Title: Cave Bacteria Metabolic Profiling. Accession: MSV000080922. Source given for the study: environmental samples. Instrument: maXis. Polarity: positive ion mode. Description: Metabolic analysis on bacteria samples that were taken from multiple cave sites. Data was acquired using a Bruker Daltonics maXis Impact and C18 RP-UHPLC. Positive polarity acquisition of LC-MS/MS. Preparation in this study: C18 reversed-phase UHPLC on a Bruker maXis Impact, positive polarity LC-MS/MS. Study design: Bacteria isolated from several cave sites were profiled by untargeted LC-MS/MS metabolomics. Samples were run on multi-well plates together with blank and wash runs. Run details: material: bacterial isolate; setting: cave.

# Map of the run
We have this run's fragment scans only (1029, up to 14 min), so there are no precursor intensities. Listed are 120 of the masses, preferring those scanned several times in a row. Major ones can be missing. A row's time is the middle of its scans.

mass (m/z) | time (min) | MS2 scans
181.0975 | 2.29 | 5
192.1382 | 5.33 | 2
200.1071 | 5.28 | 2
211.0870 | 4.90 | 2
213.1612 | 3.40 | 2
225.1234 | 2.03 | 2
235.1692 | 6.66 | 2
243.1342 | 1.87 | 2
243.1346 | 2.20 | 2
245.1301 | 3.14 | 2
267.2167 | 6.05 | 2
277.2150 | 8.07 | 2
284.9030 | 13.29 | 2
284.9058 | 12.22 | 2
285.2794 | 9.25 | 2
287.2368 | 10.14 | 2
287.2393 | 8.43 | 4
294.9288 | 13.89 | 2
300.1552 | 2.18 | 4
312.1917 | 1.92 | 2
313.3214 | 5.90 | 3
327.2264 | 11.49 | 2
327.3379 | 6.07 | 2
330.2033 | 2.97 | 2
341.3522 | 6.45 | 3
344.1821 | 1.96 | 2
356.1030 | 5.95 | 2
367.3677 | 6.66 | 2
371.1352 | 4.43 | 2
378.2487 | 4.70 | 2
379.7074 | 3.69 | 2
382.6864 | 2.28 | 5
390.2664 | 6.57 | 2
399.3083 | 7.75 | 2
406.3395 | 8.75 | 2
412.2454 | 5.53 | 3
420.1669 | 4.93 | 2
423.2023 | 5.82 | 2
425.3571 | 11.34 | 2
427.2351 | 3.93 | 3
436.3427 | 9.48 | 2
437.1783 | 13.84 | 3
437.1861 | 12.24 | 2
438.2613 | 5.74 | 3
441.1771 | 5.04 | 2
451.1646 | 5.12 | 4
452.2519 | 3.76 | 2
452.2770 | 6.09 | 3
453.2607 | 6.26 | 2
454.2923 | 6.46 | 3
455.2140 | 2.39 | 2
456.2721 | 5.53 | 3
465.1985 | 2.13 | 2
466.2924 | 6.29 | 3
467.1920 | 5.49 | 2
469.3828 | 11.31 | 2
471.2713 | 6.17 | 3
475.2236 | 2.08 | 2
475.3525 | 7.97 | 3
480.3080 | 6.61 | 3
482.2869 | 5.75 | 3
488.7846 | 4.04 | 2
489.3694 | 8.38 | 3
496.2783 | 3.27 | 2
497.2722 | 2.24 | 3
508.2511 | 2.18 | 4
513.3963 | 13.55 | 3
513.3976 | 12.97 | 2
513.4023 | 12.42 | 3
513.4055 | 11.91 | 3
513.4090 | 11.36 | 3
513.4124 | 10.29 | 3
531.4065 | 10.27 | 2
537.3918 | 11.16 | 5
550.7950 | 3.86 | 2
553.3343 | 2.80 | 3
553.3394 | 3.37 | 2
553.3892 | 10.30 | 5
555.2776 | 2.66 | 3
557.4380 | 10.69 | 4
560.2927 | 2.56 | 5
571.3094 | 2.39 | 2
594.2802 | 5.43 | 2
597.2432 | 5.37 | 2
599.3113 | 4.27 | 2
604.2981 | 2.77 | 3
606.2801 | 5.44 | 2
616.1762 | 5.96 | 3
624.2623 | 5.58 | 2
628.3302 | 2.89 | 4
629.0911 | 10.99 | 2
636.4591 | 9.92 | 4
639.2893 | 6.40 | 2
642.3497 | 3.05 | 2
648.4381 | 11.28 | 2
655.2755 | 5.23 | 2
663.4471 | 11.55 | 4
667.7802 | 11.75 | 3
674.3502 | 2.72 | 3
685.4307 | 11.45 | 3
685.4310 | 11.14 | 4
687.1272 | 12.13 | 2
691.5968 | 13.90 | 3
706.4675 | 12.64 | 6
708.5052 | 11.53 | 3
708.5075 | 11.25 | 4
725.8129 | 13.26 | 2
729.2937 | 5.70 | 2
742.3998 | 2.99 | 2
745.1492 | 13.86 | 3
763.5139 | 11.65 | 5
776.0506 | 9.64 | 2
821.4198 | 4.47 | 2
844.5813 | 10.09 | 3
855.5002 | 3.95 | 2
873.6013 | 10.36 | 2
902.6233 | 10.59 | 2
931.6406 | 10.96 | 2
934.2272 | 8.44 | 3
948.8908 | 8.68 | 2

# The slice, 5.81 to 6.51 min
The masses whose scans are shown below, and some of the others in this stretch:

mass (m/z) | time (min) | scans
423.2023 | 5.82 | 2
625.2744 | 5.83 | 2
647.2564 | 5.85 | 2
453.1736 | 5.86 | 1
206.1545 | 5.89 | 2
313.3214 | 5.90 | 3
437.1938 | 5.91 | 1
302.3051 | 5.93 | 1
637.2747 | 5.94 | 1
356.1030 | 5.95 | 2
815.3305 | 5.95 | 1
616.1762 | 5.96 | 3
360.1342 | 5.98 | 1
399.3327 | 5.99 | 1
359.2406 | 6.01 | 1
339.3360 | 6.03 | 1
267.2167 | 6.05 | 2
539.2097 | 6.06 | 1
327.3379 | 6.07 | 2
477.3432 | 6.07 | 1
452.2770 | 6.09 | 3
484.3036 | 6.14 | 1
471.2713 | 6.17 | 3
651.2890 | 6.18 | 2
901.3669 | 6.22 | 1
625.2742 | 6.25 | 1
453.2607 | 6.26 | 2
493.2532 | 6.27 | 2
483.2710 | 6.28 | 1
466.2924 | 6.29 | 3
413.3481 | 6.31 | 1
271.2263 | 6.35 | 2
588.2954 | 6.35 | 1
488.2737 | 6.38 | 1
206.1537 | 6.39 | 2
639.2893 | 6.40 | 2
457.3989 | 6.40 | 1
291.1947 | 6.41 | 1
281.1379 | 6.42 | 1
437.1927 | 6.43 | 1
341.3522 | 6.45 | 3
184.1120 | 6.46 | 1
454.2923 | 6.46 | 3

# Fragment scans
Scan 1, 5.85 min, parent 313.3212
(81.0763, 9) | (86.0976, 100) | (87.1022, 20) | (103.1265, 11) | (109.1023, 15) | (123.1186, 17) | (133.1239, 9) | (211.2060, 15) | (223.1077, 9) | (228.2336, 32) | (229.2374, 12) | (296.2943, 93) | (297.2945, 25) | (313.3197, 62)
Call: Likely formula C19H40N2O ([M+H]+, ion C19H41N2O+). Confidence 0.96.
Assigned peaks:
86.0976 C5H12N+
109.1023 C8H13+
123.1186 C9H15+
211.2060 C14H27O+
228.2336 C14H30NO+
296.2943 C19H38NO+
313.3197 C19H41N2O+ precursor

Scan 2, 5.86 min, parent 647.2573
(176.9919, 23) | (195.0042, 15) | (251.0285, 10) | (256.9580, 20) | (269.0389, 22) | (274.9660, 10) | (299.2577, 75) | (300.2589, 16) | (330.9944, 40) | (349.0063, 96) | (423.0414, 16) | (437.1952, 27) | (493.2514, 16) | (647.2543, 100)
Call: Likely formula C24H50O14P2 ([M+Na]+, ion C24H50NaO14P2+). Confidence 0.77.
Ranked candidates for C24H50O14P2 [M+Na]+:
CCC(C)CCCCCCCCCCC(=O)OCC(O)COP(=O)(O)OCC(O)COP(=O)(O)OCC(O)CO (in silico) (7%)
CCCCCCCCCCCCCCC(=O)OCC(O)COP(=O)(O)OCC(O)COP(=O)(O)OCC(O)CO (in silico) (3%)
something else (90%)
Assigned peaks:
176.9919 C3H7NaO5P+
299.2577 C18H35O3+
647.2543 C24H50NaO14P2+ precursor

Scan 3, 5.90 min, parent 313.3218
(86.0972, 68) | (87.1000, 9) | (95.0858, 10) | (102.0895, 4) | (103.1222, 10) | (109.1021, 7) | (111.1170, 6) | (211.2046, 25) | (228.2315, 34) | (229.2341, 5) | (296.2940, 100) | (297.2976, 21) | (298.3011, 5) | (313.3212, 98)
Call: Level 3: C19H40N2O | [M+H]+ | CCCCCCCCCCCCCC(=O)NCCCCCN or isomer The spectrum does not place double bonds or branches.
Assigned peaks:
86.0972 C5H12N+
95.0858 C7H11+
103.1222 C5H15N2+
109.1021 C8H13+
211.2046 C14H27O+
228.2315 C14H30NO+
296.2940 C19H38NO+
313.3212 C19H41N2O+ precursor

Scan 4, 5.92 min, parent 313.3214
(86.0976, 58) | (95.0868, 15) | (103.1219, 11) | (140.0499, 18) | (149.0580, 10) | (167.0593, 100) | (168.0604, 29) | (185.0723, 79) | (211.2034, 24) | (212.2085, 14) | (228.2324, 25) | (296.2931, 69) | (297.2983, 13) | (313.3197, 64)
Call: Ion formula probably C19H41N2O+.

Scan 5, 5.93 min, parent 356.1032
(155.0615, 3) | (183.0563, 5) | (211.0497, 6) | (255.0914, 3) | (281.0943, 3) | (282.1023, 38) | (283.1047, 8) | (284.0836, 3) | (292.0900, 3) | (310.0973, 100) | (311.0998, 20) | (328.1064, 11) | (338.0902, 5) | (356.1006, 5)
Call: Likely formula C21H13N3O3 ([M+H]+, ion C21H14N3O3+). Confidence 0.99.
Ranked candidates for C21H13N3O3 [M+H]+:
Pityriacitrin B, O=C(O)c1cc2c([nH]c3ccccc32)c(C(=O)c2c[nH]c3ccccc23)n1 (43%)
O=C(O)c1cc2c([nH]c3ccccc32)c(=O)c(-c2c[nH]c3ccccc23)n1 (10%)
something else (47%)
Assigned peaks:
183.0563 C11H7N2O+
211.0497 C12H7N2O2+
282.1023 C19H12N3+
310.0973 C20H12N3O+
328.1064 C20H14N3O2+
338.0902 C21H12N3O2+
356.1006 C21H14N3O3+ precursor

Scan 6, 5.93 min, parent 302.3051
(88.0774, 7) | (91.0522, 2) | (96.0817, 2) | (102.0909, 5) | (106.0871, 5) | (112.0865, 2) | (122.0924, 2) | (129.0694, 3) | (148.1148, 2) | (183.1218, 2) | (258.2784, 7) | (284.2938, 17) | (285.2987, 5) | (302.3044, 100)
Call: Ion formula C18H40NO2+; adduct and structure open. Confidence 0.96.
Ranked candidates for C18H36O2 [M+NH4]+:
stearic acid, CCCCCCCCCCCCCCCCCC(=O)O (13%)
something else (87%)
Assigned peaks:
88.0774 C4H10NO+
96.0817 C6H10N+
102.0909 C5H12NO+
106.0871 C4H12NO2+
258.2784 C16H36NO+
284.2938 C18H38NO+
302.3044 C18H40NO2+ precursor

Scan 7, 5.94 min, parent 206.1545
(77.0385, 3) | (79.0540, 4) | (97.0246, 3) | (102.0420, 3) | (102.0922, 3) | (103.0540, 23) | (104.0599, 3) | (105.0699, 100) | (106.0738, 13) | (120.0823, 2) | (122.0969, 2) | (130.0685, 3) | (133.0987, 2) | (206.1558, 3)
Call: Ion formula C13H20NO+; adduct and structure open. Confidence 1.00.
Assigned peaks:
103.0540 C8H7+
105.0699 C8H9+
206.1558 C13H20NO+ precursor

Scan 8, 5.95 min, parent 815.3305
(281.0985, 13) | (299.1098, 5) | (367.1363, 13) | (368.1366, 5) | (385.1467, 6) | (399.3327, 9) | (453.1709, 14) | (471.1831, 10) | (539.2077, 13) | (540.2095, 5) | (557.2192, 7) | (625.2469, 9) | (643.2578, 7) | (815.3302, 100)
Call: [M+Na]+ of C36H56O19, probably CC(O)CC(=O)OC(C)CC(=O)OC(C)CC(=O)OC(C)CC(=O)OC(C)CC(=O)OC(C)CC(=O)OC(C)CC(=O)OC(C)CC(=O)OC(C)CC(=O)O. Confidence 0.75.
Ranked candidates for C36H56O19 [M+Na]+:
CC(O)CC(=O)OC(C)CC(=O)OC(C)CC(=O)OC(C)CC(=O)OC(C)CC(=O)OC(C)CC(=O)OC(C)CC(=O)OC(C)CC(=O)OC(C)CC(=O)O (75%)
something else (25%)

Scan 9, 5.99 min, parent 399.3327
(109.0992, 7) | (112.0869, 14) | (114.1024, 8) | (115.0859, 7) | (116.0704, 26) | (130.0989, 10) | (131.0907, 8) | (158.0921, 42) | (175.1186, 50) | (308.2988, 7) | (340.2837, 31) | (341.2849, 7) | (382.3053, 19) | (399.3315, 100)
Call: Ion formula C21H43N4O3+; adduct and structure open. Confidence 1.00. Class: Carboxylic acids and derivatives.
Assigned peaks:
112.0869 C5H10N3+
114.1024 C5H12N3+
115.0859 C5H11N2O+
116.0704 C5H10NO2+
158.0921 C6H12N3O2+
175.1186 C6H15N4O2+
340.2837 C20H38NO3+
382.3053 C21H40N3O3+
399.3315 C21H43N4O3+ precursor

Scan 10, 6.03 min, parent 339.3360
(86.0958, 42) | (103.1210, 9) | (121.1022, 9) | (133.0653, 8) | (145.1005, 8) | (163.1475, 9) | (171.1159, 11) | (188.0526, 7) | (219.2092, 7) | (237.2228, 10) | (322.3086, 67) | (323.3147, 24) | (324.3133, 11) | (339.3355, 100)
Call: Likely formula C21H42N2O ([M+H]+, ion C21H43N2O+). Confidence 0.79.
Assigned peaks:
86.0958 C5H12N+
121.1022 C9H13+
145.1005 C11H13+
163.1475 C12H19+
237.2228 C16H29O+
322.3086 C21H40NO+
339.3355 C21H43N2O+ precursor

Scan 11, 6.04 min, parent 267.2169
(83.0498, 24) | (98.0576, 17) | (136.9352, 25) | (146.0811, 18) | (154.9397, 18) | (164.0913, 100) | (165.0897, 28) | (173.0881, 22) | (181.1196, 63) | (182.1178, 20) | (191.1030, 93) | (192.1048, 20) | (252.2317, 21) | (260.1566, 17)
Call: No confident match or formula.

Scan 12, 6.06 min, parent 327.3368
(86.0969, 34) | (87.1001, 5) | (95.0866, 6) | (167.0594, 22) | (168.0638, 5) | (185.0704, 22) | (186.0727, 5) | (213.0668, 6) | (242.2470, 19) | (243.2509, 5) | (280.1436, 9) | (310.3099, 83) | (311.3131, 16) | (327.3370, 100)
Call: Likely formula C20H42N2O ([M+H]+, ion C20H43N2O+). Confidence 0.94.
Assigned peaks:
86.0969 C5H12N+
95.0866 C7H11+
242.2470 C15H32NO+
310.3099 C20H40NO+
327.3370 C20H43N2O+ precursor

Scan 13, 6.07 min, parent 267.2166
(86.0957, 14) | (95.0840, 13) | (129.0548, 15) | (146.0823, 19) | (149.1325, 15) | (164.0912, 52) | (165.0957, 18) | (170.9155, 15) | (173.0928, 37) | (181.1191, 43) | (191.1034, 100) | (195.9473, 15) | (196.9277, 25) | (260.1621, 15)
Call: Low-mass fragments fit 86.0957 C5H12N+.

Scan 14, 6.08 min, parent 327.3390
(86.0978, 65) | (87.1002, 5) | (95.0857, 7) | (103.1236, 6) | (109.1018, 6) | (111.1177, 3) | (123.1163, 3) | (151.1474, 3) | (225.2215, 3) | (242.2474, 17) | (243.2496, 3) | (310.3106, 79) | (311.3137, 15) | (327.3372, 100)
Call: [M+H]+ of C20H42N2O: palmitoylputrescine, CCCCCCCCCCCCCCCC(=O)NCCCCN, or an isomer much like it. Confidence 0.97.
Assigned peaks:
86.0978 C5H12N+
95.0857 C7H11+
103.1236 C5H15N2+
109.1018 C8H13+
111.1177 C8H15+
123.1163 C9H15+
151.1474 C11H19+
242.2474 C15H32NO+
310.3106 C20H40NO+
327.3372 C20H43N2O+ precursor

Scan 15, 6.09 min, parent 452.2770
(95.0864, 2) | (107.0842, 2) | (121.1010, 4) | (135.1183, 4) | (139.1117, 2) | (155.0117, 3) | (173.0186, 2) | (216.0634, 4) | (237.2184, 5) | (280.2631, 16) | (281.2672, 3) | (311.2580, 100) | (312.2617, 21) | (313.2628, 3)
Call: lysophosphatidylethanolamine; LPE 16:1; C21H42NO7P; [M+H]+.
Assigned peaks:
135.1183 C10H15+
280.2631 C18H34NO+
311.2580 C19H35O3+

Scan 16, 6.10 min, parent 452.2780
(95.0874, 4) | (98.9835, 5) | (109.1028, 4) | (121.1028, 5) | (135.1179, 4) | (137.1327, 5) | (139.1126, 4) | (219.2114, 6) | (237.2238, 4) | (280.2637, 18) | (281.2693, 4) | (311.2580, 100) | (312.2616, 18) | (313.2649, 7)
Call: Fragments are those of a lysophosphatidylethanolamine. Mass fits LPE 16:1, C21H42NO7P, as [M+H]+.
Assigned peaks:
95.0874 C7H11+
98.9835 H4O4P+
109.1028 C8H13+
121.1028 C9H13+
135.1179 C10H15+
137.1327 C10H17+
219.2114 C16H27+
280.2637 C18H34NO+
311.2580 C19H35O3+

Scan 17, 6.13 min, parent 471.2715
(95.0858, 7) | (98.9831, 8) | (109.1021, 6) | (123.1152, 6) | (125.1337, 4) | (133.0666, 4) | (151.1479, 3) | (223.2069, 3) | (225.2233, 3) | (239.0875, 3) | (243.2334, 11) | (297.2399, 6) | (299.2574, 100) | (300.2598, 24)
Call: Likely the lipid LPG 15:0 (C21H43O9P, [M+H]+). Confidence 0.90.
Assigned peaks:
95.0858 C7H11+
98.9831 H4O4P+
109.1021 C8H13+
123.1152 C9H15+
243.2334 C15H31O2+
297.2399 C18H33O3+
299.2574 C18H35O3+

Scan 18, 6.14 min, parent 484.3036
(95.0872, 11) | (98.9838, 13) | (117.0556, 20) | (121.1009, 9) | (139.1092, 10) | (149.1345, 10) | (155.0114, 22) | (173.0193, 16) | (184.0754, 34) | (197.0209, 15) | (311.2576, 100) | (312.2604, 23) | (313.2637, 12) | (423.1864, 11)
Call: Ion formula C22H47NO8P+; adduct and structure open. Another ion of the same compound would help confirm this. Confidence 0.91.
Assigned peaks:
95.0872 C7H11+
98.9838 H4O4P+
117.0556 C5H9O3+
121.1009 C9H13+
149.1345 C11H17+
173.0193 C3H10O6P+
197.0209 C5H10O6P+
311.2576 C19H35O3+

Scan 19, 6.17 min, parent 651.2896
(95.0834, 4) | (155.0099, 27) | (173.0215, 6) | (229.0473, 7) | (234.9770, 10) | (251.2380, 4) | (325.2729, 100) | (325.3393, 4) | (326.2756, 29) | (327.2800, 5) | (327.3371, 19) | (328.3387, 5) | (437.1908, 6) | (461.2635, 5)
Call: Ion formula probably C26H53O14P2+. Confidence 0.62.
Ranked candidates for C26H52O14P2 [M+H]+:
CCCCCCCC=CCCCCCCCC(=O)OCC(O)COP(=O)(O)OCC(O)COP(=O)(O)OCC(O)CO (in silico) (15%)
something else (85%)
Assigned peaks:
155.0099 C3H8O5P+
325.2729 C20H37O3+

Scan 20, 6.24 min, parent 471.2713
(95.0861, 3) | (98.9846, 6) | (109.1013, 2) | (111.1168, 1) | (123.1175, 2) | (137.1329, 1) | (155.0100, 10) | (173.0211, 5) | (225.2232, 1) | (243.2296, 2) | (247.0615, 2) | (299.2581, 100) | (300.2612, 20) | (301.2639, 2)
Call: [M+H]+ of LPG 15:0, C21H43O9P. Confidence 0.96.
Assigned peaks:
98.9846 H4O4P+
155.0100 C3H8O5P+
173.0211 C3H10O6P+
299.2581 C18H35O3+

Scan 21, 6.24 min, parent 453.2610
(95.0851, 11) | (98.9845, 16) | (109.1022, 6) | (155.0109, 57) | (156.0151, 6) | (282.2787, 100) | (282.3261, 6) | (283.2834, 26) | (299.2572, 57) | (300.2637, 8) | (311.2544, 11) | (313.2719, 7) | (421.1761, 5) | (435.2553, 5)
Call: Ion formula probably C21H42O8P+. This scan alone may not settle the call. Confidence 0.79.
Assigned peaks:
95.0851 C7H11+
98.9845 H4O4P+
109.1022 C8H13+
155.0109 C3H8O5P+
299.2572 C18H35O3+
313.2719 C19H37O3+
435.2553 C21H40O7P+

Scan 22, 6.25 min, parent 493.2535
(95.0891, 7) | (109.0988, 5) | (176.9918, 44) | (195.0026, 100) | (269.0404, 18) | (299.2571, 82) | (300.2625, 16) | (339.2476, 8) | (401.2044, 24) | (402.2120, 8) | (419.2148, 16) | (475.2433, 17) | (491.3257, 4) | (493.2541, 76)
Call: Likely the lipid LPG 15:0 (C21H43O9P, [M+Na]+). Confidence 0.90.
Assigned peaks:
176.9918 C3H7NaO5P+
195.0026 C3H9NaO6P+
299.2571 C18H35O3+
475.2433 C21H41NaO8P+
493.2541 C21H43NaO9P+ precursor

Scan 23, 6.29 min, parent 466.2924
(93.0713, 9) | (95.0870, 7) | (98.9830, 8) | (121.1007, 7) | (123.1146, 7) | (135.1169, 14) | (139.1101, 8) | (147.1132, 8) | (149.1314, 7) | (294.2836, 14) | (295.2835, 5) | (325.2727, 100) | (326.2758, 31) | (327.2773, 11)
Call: Fragments are those of a lysophosphatidylethanolamine. Mass fits LPE 17:1, C22H44NO7P, as [M+H]+. The chain is known only by its carbons and double bonds.
Assigned peaks:
93.0713 C7H9+
95.0870 C7H11+
98.9830 H4O4P+
121.1007 C9H13+
135.1169 C10H15+
139.1101 C9H15O+
149.1314 C11H17+
325.2727 C20H37O3+

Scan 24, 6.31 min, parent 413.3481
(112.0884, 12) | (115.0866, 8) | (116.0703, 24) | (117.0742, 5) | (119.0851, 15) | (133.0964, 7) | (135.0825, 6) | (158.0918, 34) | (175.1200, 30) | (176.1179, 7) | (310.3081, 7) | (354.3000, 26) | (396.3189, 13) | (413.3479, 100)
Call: Level 3: C22H44N4O3 | [M+H]+ | C16:0 N-Acyl Arginine or isomer | CCCCCCCCCCCCCCCC(=O)NC(CCCN=C(N)N)C(=O)O Branching and double-bond position are not determined by this spectrum.
Assigned peaks:
115.0866 C5H11N2O+
116.0703 C5H10NO2+
133.0964 C5H13N2O2+
158.0918 C6H12N3O2+
175.1200 C6H15N4O2+
176.1179 C10H14N3+
310.3081 C20H40NO+
354.3000 C21H40NO3+
396.3189 C22H42N3O3+
413.3479 C22H45N4O3+ precursor

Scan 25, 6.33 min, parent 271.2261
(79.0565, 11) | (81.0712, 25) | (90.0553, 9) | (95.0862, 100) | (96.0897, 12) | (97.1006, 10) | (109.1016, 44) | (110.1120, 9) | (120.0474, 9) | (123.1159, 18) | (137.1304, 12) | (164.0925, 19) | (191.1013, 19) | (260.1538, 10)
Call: Ion formula C16H31O3+; adduct and structure open. Confidence 0.90.
Assigned peaks:
81.0712 C6H9+
95.0862 C7H11+
97.1006 C7H13+
109.1016 C8H13+
123.1159 C9H15+

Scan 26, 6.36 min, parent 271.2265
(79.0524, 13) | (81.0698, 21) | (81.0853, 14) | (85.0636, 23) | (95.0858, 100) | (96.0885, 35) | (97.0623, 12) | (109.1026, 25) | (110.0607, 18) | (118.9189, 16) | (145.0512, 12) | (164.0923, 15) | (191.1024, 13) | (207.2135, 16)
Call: Ion formula probably C16H31O3+.

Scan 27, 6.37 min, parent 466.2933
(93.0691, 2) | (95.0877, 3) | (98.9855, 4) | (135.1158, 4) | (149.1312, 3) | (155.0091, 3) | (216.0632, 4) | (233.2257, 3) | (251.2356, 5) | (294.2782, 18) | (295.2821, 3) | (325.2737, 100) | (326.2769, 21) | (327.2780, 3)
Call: LPE 17:1, C22H44NO7P, [M+H]+; lysophosphatidylethanolamine by its class-specific fragments.
Assigned peaks:
98.9855 H4O4P+
251.2356 C17H31O+
294.2782 C19H36NO+
325.2737 C20H37O3+

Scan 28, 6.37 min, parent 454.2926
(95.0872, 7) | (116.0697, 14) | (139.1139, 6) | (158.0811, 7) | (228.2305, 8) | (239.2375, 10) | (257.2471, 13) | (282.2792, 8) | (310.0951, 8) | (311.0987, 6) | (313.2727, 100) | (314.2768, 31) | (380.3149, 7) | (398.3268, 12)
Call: Fragments are those of a lysophosphatidylethanolamine. Mass fits LPE 16:0, C21H44NO7P, as [M+H]+. The spectrum gives chain length, not branching or attachment site.
Assigned peaks:
95.0872 C7H11+
116.0697 C5H10NO2+
158.0811 C7H12NO3+
228.2305 C14H30NO+
239.2375 C16H31O+
257.2471 C16H33O2+
282.2792 C18H36NO+
313.2727 C19H37O3+

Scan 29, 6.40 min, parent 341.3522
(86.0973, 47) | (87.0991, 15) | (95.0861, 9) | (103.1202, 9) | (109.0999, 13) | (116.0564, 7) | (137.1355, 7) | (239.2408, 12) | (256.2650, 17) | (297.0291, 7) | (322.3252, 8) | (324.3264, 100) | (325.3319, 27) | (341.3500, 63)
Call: Ion formula C21H45N2O+; adduct and structure open. Confidence 0.97.
Ranked candidates for C21H44N2O [M+H]+:
N-(3-aminopropyl)octadecanamide, CCCCCCCCCCCCCCCCCC(=O)NCCCN (10%)
N-(5-aminopentyl)hexadecanamide, CCCCCCCCCCCCCCCC(=O)NCCCCCN (in silico) (3%)
something else (87%)
Assigned peaks:
86.0973 C5H12N+
95.0861 C7H11+
109.0999 C8H13+
256.2650 C16H34NO+
324.3264 C21H42NO+
341.3500 C21H45N2O+ precursor

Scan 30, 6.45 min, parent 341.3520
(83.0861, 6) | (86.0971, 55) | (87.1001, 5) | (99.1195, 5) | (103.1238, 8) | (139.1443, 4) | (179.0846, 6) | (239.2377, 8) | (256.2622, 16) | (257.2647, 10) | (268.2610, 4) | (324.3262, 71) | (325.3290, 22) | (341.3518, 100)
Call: Likely formula C21H44N2O ([M+H]+, ion C21H45N2O+). Confidence 0.96.
Assigned peaks:
83.0861 C6H11+
86.0971 C5H12N+
103.1238 C5H15N2+
239.2377 C16H31O+
256.2622 C16H34NO+
268.2610 C17H34NO+
324.3262 C21H42NO+
341.3518 C21H45N2O+ precursor

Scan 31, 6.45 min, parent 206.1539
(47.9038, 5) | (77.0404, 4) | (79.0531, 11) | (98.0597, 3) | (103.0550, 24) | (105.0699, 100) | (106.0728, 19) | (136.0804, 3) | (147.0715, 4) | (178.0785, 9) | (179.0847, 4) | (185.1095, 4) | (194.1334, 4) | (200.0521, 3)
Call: Ion formula C13H20NO+; adduct and structure open. This scan alone may not settle the call. Confidence 0.98.
Assigned peaks:
77.0404 C6H5+
79.0531 C6H7+
103.0550 C8H7+
105.0699 C8H9+

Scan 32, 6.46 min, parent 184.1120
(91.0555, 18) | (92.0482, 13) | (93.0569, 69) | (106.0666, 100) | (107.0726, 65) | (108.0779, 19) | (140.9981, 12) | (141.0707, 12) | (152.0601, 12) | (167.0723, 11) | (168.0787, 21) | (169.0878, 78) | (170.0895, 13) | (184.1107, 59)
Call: Likely formula C13H13N ([M+H]+, ion C13H14N+). Confidence 0.99.
Ranked candidates:
3-Methyl-N-phenylaniline, Cc1cccc(Nc2ccccc2)c1 as [M+H]+ (32%)
1-(3-methylphenyl)azepine, Cc1cccc(N2C=CC=CC=C2)c1 as [M+H]+ (11%)
3,5-dimethyl-1-phenylpyridin-1-ium, Cc1cc(C)c[n+](-c2ccccc2)c1 as [M]+ (6%)
4-methyl-N-phenylaniline, Cc1ccc(Nc2ccccc2)cc1 as [M+H]+ (6%)
something else (45%)
Assigned peaks:
91.0555 C7H7+
92.0482 C6H6N+
106.0666 C7H8N+
141.0707 C11H9+
184.1107 C13H14N+ precursor

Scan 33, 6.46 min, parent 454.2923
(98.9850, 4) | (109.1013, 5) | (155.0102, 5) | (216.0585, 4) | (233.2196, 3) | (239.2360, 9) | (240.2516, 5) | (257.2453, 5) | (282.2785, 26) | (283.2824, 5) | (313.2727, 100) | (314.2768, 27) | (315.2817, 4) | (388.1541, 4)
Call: Fragments are those of a lysophosphatidylethanolamine. Mass fits LPE 16:0, C21H44NO7P, as [M+H]+.
Assigned peaks:
98.9850 H4O4P+
109.1013 C8H13+
155.0102 C3H8O5P+
239.2360 C16H31O+
257.2453 C16H33O2+
282.2785 C18H36NO+
313.2727 C19H37O3+

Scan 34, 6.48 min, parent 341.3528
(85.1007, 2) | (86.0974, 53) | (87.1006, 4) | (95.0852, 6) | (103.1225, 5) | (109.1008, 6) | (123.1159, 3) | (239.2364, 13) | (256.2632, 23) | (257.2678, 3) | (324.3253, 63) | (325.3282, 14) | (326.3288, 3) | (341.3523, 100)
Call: Likely formula C21H44N2O ([M+H]+, ion C21H45N2O+). Confidence 0.93.
Ranked candidates for C21H44N2O [M+H]+:
N-(5-aminopentyl)hexadecanamide, CCCCCCCCCCCCCCCC(=O)NCCCCCN (in silico) (11%)
something else (89%)
Assigned peaks:
86.0974 C5H12N+
95.0852 C7H11+
103.1225 C5H15N2+
109.1008 C8H13+
123.1159 C9H15+
239.2364 C16H31O+
256.2632 C16H34NO+
324.3253 C21H42NO+
341.3523 C21H45N2O+ precursor

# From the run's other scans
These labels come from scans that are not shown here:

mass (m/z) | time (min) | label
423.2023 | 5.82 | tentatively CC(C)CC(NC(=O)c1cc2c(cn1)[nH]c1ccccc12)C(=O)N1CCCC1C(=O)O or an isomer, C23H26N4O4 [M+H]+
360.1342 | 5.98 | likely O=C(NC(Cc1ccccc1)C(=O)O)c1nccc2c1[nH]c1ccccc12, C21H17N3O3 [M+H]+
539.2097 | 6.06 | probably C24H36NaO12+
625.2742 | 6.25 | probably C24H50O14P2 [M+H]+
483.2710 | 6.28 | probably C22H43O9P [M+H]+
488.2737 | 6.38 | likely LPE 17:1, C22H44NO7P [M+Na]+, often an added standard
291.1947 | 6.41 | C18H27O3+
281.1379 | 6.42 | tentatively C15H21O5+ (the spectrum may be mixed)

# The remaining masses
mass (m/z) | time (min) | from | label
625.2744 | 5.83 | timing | probably [M+H]+ of the molecule that gives 647.2564 (C24H50O14P2)
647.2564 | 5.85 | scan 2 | probably C24H50O14P2 [M+Na]+
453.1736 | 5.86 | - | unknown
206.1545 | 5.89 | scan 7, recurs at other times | C13H20NO+ (perhaps background, or a peak's tail)
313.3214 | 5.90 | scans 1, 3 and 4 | tentatively CCCCCCCCCCCCCC(=O)NCCCCCN or an isomer, C19H40N2O [M+H]+
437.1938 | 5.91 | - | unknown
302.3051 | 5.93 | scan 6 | C18H40NO2+
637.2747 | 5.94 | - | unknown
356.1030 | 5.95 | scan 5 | probably C21H13N3O3 [M+H]+
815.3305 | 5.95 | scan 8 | likely CC(O)CC(=O)OC(C)CC(=O)OC(C)CC(=O)OC(C)CC(=O)OC(C)CC(=O)OC(C)CC(=O)OC(C)CC(=O)OC(C)CC(=O)OC(C)CC(=O)O, C36H56O19 [M+Na]+, usually a lab contaminant
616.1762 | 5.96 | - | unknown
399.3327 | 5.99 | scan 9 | C21H43N4O3+
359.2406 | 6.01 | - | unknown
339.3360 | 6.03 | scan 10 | probably C21H42N2O [M+H]+
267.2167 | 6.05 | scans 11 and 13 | unknown
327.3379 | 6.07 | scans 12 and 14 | palmitoylputrescine or an isomer, C20H42N2O [M+H]+
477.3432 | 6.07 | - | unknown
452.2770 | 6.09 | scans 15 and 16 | LPE 16:1, C21H42NO7P [M+H]+
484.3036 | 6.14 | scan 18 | probably C22H47NO8P+
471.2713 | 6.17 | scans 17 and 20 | likely LPG 15:0, C21H43O9P [M+H]+
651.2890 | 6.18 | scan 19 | tentatively C26H53O14P2+
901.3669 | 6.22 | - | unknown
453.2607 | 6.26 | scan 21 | tentatively C21H42O8P+
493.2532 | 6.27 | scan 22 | likely LPG 15:0, C21H43O9P [M+Na]+
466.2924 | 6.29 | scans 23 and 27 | LPE 17:1, C22H44NO7P [M+H]+
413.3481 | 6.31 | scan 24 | tentatively C16:0 N-Acyl Arginine or an isomer, C22H44N4O3 [M+H]+
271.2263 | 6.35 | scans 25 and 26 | C16H31O3+
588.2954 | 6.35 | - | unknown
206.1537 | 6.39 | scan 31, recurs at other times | probably C13H20NO+ (perhaps background, or a peak's tail)
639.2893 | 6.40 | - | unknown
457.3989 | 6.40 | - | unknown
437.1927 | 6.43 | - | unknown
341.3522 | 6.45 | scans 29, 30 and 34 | probably C21H44N2O [M+H]+
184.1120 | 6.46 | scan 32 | probably C13H13N [M+H]+
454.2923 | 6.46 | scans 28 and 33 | LPE 16:0, C21H44NO7P [M+H]+

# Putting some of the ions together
- At 5.85 min, 2 masses probably come from one molecule, C24H50O14P2: 647.2564 [M+Na]+ and 625.2744 [M+H]+.